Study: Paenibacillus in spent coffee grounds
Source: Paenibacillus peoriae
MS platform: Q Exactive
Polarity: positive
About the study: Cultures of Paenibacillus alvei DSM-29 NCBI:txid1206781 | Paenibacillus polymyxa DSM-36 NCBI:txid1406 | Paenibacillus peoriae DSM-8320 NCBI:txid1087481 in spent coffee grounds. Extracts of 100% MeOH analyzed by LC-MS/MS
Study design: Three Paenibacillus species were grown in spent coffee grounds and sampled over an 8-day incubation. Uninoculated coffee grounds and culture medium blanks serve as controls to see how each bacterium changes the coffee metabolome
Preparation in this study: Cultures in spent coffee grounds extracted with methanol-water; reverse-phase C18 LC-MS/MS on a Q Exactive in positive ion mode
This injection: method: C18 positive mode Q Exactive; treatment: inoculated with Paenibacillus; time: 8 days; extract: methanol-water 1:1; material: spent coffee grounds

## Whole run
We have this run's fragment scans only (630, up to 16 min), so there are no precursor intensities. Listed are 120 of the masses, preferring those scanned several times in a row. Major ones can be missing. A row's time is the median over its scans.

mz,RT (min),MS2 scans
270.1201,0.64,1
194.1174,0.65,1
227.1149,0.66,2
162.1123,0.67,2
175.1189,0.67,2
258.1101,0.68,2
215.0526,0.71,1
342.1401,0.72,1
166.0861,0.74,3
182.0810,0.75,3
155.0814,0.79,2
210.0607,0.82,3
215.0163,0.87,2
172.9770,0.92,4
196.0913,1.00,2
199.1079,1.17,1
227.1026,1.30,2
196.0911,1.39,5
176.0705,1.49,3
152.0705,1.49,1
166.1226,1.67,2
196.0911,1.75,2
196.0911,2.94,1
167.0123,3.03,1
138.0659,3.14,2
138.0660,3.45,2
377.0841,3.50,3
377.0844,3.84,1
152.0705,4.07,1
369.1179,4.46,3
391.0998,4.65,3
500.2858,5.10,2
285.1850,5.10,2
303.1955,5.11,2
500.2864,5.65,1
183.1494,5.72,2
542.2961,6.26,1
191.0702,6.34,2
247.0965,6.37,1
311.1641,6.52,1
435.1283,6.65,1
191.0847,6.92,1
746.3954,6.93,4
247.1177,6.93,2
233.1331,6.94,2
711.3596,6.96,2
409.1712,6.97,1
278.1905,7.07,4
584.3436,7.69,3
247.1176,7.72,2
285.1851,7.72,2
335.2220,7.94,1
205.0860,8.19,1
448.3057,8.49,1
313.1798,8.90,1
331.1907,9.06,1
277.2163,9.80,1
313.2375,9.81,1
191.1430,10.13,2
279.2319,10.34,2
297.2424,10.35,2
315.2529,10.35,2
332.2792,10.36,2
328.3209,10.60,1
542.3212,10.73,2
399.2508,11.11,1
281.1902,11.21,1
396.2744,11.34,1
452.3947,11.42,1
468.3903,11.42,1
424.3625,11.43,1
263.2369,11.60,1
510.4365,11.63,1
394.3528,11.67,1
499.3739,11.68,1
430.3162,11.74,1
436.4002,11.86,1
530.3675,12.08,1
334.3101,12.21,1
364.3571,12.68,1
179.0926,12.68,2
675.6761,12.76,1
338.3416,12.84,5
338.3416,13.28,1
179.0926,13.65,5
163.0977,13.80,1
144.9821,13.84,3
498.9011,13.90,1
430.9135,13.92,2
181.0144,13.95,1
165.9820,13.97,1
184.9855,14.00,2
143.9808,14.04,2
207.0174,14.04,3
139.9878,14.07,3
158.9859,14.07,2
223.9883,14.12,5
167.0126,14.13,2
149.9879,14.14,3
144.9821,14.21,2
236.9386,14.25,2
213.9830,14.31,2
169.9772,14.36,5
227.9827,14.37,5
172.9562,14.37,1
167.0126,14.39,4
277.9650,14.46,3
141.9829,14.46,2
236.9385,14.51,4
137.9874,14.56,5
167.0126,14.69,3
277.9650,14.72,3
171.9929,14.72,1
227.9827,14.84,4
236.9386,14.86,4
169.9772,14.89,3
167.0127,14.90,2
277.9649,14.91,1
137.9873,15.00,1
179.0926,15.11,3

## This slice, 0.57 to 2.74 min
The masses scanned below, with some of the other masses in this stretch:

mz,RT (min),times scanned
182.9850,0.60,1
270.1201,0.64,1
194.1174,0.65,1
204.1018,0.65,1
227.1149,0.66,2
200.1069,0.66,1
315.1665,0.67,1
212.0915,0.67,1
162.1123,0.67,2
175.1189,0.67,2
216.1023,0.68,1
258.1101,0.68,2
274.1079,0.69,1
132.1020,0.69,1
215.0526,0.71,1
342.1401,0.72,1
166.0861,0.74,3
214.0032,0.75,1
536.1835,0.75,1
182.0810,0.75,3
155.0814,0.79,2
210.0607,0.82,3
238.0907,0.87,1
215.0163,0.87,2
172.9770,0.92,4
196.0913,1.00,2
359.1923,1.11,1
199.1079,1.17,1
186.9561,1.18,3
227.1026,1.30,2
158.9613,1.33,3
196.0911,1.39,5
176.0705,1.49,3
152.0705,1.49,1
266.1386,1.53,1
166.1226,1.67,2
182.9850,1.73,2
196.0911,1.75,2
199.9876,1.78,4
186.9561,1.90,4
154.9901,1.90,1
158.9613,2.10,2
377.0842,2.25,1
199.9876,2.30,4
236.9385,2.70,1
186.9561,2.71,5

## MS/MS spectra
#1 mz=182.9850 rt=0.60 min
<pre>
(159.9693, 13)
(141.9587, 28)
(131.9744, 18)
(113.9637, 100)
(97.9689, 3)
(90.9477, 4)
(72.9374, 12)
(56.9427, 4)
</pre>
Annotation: Reads as inorganic or metal-containing ion.

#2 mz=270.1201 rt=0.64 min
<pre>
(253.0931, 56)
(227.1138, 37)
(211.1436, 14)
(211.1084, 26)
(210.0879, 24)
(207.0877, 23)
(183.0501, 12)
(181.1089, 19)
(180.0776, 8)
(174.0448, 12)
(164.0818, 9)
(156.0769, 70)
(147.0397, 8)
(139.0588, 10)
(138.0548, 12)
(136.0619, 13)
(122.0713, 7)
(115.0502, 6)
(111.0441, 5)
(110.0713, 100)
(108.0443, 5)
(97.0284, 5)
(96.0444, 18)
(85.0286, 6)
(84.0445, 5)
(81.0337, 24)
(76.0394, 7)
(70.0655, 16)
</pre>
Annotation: Precursor loses NH3 to 253.0931, HNCO to 227.1138. Candidate ion formulas, none certain: C10H16N5O4+ 0.83. Top candidate: [M+H]+ of C10H15N5O4. Assuming C10H16N5O4+: fragment formulas: 253.0931 C10H13N4O4+, 227.1138 C9H15N4O3+, 210.0879 C9H12N3O3+, 207.0877 C9H11N4O2+, 181.1089 C8H13N4O+, 180.0776 C8H10N3O2+, 164.0818 C8H10N3O+, 156.0769 C6H10N3O2+, 147.0397 C4H7N2O4+, 138.0548 C7H8NO2+, 136.0619 C5H6N5+, 122.0713 C6H8N3+, 115.0502 C4H7N2O2+, 111.0441 C6H7O2+, 110.0713 C5H8N3+, 108.0443 C6H6NO+, 97.0284 C5H5O2+, 96.0444 C5H6NO+, 85.0286 C4H5O2+, 84.0445 C4H6NO+, 81.0337 C5H5O+, 76.0394 C2H6NO2+, 70.0655 C4H8N+.

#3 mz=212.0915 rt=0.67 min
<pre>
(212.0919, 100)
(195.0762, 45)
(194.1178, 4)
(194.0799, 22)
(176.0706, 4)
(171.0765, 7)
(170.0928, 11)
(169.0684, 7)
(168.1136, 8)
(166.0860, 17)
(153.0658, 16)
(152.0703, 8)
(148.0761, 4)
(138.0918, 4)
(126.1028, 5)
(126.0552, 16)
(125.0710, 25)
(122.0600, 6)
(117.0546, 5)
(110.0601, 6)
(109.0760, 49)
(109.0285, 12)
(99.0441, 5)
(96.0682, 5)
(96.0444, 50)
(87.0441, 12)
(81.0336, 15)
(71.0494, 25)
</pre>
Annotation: Ion formula probably C10H14NO4+.

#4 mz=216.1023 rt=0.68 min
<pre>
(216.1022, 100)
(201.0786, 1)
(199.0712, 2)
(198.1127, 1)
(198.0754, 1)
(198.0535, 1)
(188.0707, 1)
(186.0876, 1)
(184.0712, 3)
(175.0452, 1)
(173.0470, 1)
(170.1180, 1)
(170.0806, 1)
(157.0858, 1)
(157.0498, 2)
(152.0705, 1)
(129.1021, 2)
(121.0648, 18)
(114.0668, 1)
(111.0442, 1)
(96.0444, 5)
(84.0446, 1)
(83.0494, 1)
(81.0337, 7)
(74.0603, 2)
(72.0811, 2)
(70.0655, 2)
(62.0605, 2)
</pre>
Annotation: Ion C13H14NO2+, likely [M+H]+ of C13H13NO2; structure open. This scan alone may not settle the call.
Peak assignments: 62.0605 C2H8NO+ (C11H6O lost) | 70.0655 C4H8N+ (C9H6O2 lost) | 74.0603 C3H8NO+ (C10H6O lost) | 81.0337 C5H5O+ (C8H9NO lost) | 83.0494 C5H7O+ (C8H7NO lost) | 84.0446 C4H6NO+ (C9H8O lost) | 96.0444 C5H6NO+ (C8H8O lost) | 111.0442 C6H7O2+ (C7H7N lost) | 121.0648 C8H9O+ (C5H5NO lost) | 152.0705 C8H10NO2+ (C5H4 lost) | 188.0707 C11H10NO2+ (C2H4 lost) | 216.1022 C13H14NO2+ (precursor)

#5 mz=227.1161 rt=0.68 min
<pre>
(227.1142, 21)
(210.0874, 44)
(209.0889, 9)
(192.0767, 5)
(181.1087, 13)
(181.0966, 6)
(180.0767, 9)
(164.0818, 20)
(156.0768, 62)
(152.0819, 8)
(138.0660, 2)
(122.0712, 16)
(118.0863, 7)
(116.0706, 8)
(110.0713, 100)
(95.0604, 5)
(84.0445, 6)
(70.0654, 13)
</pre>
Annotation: [M+H]+ of C9H14N4O3; a weak lead is Carnosine, NCCC(=O)NC(Cc1cnc[nH]1)C(=O)O or something close to it.
Possible structures for C9H14N4O3 [M+H]+ (probability): 0.27 Carnosine, NCCC(=O)NC(Cc1cnc[nH]1)C(=O)O | 0.07 Alanylhistidine, CC(N)C(=O)NC(Cc1cnc[nH]1)C(=O)O | 0.66 none of these
Peak assignments: 70.0654 C4H8N+ (C5H7N3O3 lost) | 84.0445 C4H6NO+ (C5H9N3O2 lost) | 95.0604 C5H7N2+ (C4H8N2O3 lost) | 110.0713 C5H8N3+ (C4H7NO3 lost) | 116.0706 C5H10NO2+ (C4H5N3O lost) | 118.0863 C5H12NO2+ (C4H3N3O lost) | 122.0712 C6H8N3+ (C3H7NO3 lost) | 152.0819 C7H10N3O+ (C2H5NO2 lost) | 156.0768 C6H10N3O2+ (C3H5NO lost) | 164.0818 C8H10N3O+ (CH5NO2 lost) | 180.0767 C8H10N3O2+ (CH5NO lost) | 181.1087 C8H13N4O+ (CH2O2 lost) | 192.0767 C9H10N3O2+ (H2O + NH3 lost) | 210.0874 C9H12N3O3+ (NH3 lost) | 227.1142 C9H15N4O3+ (precursor)

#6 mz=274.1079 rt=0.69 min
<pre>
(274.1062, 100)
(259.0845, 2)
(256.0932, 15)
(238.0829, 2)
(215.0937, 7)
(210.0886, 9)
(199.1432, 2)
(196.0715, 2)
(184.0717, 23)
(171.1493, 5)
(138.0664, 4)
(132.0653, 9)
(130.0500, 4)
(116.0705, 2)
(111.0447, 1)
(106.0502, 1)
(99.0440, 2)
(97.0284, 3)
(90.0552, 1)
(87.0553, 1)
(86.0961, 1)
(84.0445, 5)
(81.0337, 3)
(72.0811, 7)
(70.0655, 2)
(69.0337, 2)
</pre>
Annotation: By mass alone: 138.0664 C6H8N3O+, 130.0500 C5H8NO3+, 116.0705 C5H10NO2+, 106.0502 C3H8NO3+, 99.0440 C5H7O2+, 97.0284 C5H5O2+, 90.0552 C3H8NO2+, 87.0553 C3H7N2O+, 86.0961 C5H12N+, 84.0445 C4H6NO+, 81.0337 C5H5O+, 72.0811 C4H10N+, 70.0655 C4H8N+, 69.0337 C4H5O+. Commonly read as 84.0445 (glutamate or glutamine fragment), though other structures fit.

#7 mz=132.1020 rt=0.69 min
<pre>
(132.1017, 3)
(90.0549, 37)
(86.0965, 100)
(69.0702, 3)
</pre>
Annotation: [M+H]+ of C6H13NO2; a weak lead is Leucine, CC(C)CC(N)C(=O)O or something close to it. Class: Carboxylic acids and derivatives.
Peak assignments: 86.0965 C5H12N+ (CH2O2 lost) | 90.0549 C3H8NO2+ (C3H6 lost) | 132.1017 C6H14NO2+ (precursor)

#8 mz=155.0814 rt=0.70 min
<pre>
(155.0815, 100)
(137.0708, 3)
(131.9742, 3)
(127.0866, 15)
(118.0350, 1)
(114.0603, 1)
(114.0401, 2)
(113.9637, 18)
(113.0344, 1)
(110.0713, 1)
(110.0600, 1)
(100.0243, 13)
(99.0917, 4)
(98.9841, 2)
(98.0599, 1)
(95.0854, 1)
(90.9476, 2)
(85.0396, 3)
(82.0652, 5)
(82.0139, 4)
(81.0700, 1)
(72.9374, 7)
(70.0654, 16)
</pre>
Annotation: Ion formula C7H11N2O2+; adduct and structure open.

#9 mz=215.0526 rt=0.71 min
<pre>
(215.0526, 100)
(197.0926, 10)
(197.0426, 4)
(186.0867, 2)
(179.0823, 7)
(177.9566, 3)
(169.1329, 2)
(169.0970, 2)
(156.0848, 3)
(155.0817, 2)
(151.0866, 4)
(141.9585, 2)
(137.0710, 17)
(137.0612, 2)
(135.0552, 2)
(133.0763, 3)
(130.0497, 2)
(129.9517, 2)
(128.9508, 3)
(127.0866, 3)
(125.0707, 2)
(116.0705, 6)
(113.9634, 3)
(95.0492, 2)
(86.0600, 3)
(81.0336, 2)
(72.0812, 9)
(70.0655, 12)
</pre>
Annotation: Precursor loses H2O to 197.0426.

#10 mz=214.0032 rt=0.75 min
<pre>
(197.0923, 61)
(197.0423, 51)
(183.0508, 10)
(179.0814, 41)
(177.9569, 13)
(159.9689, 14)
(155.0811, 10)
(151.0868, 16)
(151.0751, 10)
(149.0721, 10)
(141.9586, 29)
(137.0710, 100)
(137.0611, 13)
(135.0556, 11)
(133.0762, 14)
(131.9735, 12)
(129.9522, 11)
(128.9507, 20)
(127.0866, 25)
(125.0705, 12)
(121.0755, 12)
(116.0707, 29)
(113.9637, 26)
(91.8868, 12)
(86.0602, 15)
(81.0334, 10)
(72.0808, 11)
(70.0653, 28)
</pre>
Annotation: Reads as inorganic or metal-containing ion. This scan alone may not settle the call.

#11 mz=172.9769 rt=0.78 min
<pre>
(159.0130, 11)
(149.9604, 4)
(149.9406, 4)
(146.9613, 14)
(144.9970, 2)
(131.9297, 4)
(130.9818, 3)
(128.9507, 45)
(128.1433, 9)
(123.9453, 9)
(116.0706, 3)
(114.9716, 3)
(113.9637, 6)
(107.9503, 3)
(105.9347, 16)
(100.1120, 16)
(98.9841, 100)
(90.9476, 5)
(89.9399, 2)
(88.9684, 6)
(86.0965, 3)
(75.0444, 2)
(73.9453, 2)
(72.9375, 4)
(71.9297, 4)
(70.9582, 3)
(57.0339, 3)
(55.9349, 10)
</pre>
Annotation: Reads as inorganic or metal-containing ion.

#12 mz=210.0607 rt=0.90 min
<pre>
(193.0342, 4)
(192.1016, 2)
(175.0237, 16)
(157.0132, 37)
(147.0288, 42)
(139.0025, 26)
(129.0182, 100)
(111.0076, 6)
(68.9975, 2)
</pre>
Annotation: Neutral formula C6H8O7 ([M+NH4]+); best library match Citric acid, SMILES O=C(O)CC(O)(CC(=O)O)C(=O)O. Compound class: Organic acids and derivatives > Carboxylic acids and derivatives.
Peak assignments: 68.9975 C3HO2+ | 111.0076 C5H3O3+ | 129.0182 C5H5O4+ | 147.0288 C5H7O5+ (CH5NO2 lost) | 157.0132 C6H5O5+ (2 H2O + NH3 lost) | 175.0237 C6H7O6+ (H2O + NH3 lost) | 193.0342 C6H9O7+ (NH3 lost)

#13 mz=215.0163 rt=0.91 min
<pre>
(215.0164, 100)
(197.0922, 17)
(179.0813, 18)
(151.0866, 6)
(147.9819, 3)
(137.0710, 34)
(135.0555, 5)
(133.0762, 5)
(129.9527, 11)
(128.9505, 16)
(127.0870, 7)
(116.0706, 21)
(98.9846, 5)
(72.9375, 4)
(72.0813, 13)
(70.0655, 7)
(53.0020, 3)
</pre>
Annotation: Appears at about the same time as scan 12, and together they fit one molecule, C6H8O7, as [M+NH4]+ there and [M+Na]+ here. Without that clue: Reads as inorganic or metal-containing ion. This scan alone may not settle the call.

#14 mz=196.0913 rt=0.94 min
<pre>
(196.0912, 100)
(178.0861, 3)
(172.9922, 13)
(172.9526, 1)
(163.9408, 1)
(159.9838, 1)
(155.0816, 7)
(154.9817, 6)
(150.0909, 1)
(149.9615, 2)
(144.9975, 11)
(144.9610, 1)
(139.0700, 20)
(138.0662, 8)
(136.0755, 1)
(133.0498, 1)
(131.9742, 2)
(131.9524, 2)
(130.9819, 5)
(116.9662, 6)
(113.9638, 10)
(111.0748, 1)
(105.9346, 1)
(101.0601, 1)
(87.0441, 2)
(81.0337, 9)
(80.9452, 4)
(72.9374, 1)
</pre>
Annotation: Likely chromium adduct ion: CrC9H20O+.

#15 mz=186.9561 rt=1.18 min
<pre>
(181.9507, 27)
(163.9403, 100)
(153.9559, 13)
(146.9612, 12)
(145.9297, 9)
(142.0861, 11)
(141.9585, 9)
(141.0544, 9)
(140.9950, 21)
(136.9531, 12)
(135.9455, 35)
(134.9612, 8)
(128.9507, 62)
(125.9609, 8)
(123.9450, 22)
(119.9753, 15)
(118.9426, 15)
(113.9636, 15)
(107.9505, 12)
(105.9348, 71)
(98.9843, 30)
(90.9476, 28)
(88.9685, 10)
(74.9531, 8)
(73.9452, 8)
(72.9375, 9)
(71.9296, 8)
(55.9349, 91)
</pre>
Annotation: Reads as inorganic or metal-containing ion.

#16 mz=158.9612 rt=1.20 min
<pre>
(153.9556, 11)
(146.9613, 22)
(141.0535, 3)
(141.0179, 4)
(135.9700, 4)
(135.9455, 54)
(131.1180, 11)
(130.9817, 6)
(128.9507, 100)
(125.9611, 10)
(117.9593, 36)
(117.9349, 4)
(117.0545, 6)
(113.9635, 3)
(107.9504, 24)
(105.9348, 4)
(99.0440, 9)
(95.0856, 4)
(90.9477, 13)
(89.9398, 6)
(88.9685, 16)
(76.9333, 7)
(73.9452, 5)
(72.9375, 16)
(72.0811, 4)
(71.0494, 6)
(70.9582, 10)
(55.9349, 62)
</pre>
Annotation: Reads as inorganic or metal-containing ion.

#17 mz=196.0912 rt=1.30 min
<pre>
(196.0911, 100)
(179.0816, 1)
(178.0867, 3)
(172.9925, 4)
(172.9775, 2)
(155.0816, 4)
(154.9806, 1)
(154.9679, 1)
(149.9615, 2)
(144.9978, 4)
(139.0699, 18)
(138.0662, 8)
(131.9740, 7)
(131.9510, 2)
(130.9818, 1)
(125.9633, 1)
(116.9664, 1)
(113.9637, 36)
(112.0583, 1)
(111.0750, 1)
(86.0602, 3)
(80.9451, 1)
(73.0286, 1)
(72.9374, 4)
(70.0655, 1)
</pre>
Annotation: Likely iron adduct ion: FeC10H20+.

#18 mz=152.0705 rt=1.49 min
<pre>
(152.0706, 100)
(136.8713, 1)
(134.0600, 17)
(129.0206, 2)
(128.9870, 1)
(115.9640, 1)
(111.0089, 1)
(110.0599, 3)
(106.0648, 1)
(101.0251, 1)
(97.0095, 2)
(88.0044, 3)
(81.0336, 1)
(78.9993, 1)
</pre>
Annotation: Ion C8H10NO2+, likely [M+H]+ of C8H9NO2; structure open.
Peak assignments: 81.0336 C5H5O+ (C3H5NO lost) | 110.0599 C6H8NO+ (C2H2O lost) | 134.0600 C8H8NO+ (H2O lost) | 152.0706 C8H10NO2+ (precursor)

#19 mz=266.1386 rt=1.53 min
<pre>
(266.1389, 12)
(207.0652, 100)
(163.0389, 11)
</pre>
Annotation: [M]+ of C14H20NO4; probably Caffeoylcholine, C[N+](C)(C)CCOC(=O)C=Cc1ccc(O)c(O)c1 or a near isomer.
Possible structures for C14H20NO4 [M]+ (probability): 0.33 Caffeoylcholine, C[N+](C)(C)CCOC(=O)C=Cc1ccc(O)c(O)c1 | 0.67 none of these
Peak assignments: 163.0389 C9H7O3+ (C5H13NO lost) | 207.0652 C11H11O4+ (C3H9N lost) | 266.1389 C14H20NO4+ (precursor)

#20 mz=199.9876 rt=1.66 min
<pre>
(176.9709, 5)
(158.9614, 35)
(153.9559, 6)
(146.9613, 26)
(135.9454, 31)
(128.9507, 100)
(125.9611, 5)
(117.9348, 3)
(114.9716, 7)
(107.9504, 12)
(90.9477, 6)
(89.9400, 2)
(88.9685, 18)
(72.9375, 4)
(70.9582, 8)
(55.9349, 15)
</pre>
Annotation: Reads as inorganic or metal-containing ion.

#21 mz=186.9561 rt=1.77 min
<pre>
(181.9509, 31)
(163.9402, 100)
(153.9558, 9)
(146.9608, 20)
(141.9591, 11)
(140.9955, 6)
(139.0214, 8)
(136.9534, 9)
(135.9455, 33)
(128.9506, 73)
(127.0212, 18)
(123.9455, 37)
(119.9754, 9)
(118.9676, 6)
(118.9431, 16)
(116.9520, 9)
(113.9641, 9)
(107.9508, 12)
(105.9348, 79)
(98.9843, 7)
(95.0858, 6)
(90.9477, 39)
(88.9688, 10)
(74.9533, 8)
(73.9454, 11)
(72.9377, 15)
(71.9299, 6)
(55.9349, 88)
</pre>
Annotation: Reads as inorganic or metal-containing ion.

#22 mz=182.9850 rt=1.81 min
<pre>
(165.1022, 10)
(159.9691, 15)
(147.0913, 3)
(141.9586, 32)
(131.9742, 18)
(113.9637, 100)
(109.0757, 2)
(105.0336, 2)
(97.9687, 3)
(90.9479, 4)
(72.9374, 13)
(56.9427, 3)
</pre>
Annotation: Reads as inorganic or metal-containing ion.

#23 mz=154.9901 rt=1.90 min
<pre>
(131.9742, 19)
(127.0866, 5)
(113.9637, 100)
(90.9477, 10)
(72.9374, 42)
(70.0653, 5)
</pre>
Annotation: Reads as inorganic or metal-containing ion.

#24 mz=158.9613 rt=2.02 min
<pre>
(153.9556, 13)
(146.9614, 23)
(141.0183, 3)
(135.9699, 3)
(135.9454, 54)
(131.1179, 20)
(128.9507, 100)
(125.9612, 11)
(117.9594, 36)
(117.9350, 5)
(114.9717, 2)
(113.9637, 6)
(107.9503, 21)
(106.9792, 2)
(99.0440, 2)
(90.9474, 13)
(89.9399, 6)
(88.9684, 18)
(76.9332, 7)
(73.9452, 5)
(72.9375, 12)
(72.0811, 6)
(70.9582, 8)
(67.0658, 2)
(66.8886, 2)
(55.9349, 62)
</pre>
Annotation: Reads as salt cluster ion.

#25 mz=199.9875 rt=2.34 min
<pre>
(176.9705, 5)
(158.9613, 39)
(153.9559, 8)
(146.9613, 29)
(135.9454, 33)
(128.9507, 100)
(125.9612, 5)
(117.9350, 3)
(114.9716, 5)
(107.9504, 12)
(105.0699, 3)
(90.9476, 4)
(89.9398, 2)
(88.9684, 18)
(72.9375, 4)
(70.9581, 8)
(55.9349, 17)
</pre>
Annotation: Reads as inorganic or metal-containing ion.

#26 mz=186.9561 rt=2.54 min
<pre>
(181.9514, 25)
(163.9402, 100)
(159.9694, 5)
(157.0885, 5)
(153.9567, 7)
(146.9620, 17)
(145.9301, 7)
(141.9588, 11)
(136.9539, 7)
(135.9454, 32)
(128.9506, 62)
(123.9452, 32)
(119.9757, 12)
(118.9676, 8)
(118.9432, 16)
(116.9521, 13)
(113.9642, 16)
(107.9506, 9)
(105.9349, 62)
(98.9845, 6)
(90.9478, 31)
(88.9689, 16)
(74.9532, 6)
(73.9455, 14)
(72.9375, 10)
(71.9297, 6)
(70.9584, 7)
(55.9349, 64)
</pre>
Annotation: Reads as inorganic or metal-containing ion.

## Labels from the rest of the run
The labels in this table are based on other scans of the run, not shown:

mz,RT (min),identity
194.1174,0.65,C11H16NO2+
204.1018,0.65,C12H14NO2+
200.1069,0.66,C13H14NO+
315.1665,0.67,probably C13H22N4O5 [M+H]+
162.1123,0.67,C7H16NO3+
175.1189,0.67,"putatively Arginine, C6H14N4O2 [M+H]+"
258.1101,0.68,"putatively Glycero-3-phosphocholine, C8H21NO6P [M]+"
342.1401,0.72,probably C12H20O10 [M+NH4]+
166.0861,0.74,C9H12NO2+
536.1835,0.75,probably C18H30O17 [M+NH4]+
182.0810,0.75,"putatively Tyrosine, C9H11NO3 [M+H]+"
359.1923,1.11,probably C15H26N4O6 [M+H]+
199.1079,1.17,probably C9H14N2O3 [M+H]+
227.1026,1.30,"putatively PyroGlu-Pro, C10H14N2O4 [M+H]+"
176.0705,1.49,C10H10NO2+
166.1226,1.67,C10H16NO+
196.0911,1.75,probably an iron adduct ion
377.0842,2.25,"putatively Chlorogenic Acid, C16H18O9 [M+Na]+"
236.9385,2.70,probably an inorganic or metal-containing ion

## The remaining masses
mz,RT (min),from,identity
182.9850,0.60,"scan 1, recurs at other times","probably an inorganic or metal-containing ion (perhaps background, or a peak's tail)"
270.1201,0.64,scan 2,unknown
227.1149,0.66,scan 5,"tentatively Carnosine or an isomer, C9H14N4O3 [M+H]+"
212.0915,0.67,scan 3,tentatively C10H14NO4+
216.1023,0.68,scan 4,probably C13H13NO2 [M+H]+
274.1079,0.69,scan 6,unknown
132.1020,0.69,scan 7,"tentatively Leucine or an isomer, C6H13NO2 [M+H]+"
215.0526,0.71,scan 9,unknown
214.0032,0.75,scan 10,probably an inorganic or metal-containing ion
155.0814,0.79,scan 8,probably C7H11N2O2+
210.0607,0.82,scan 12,"putatively Citric acid, C6H8O7 [M+NH4]+"
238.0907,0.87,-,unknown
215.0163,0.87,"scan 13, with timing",probably [M+Na]+ of the molecule that gives 210.0607 (putatively Citric acid)
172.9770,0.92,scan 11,probably an inorganic or metal-containing ion
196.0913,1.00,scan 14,probably a chromium adduct ion
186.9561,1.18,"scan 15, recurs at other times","probably an inorganic or metal-containing ion (perhaps background, or a peak's tail)"
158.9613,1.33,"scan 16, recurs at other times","probably an inorganic or metal-containing ion (perhaps background, or a peak's tail)"
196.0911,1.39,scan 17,probably an iron adduct ion
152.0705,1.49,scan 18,probably C8H9NO2 [M+H]+
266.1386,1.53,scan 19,"likely Caffeoylcholine or an isomer, C14H20NO4 [M]+"
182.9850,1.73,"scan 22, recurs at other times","probably an inorganic or metal-containing ion (perhaps background, or a peak's tail)"
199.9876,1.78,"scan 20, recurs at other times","probably an inorganic or metal-containing ion (perhaps background, or a peak's tail)"
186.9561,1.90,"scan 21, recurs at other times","probably an inorganic or metal-containing ion (perhaps background, or a peak's tail)"
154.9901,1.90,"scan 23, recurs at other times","probably an inorganic or metal-containing ion (perhaps background, or a peak's tail)"
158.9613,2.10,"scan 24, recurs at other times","probably a salt cluster ion (perhaps background, or a peak's tail)"
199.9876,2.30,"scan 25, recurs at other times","probably an inorganic or metal-containing ion (perhaps background, or a peak's tail)"
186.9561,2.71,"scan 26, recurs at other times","probably an inorganic or metal-containing ion (perhaps background, or a peak's tail)"

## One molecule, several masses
- At 0.82 min, 2 masses probably come from one molecule, putatively Citric acid (C6H8O7): 210.0607 [M+NH4]+ and 215.0163 [M+Na]+.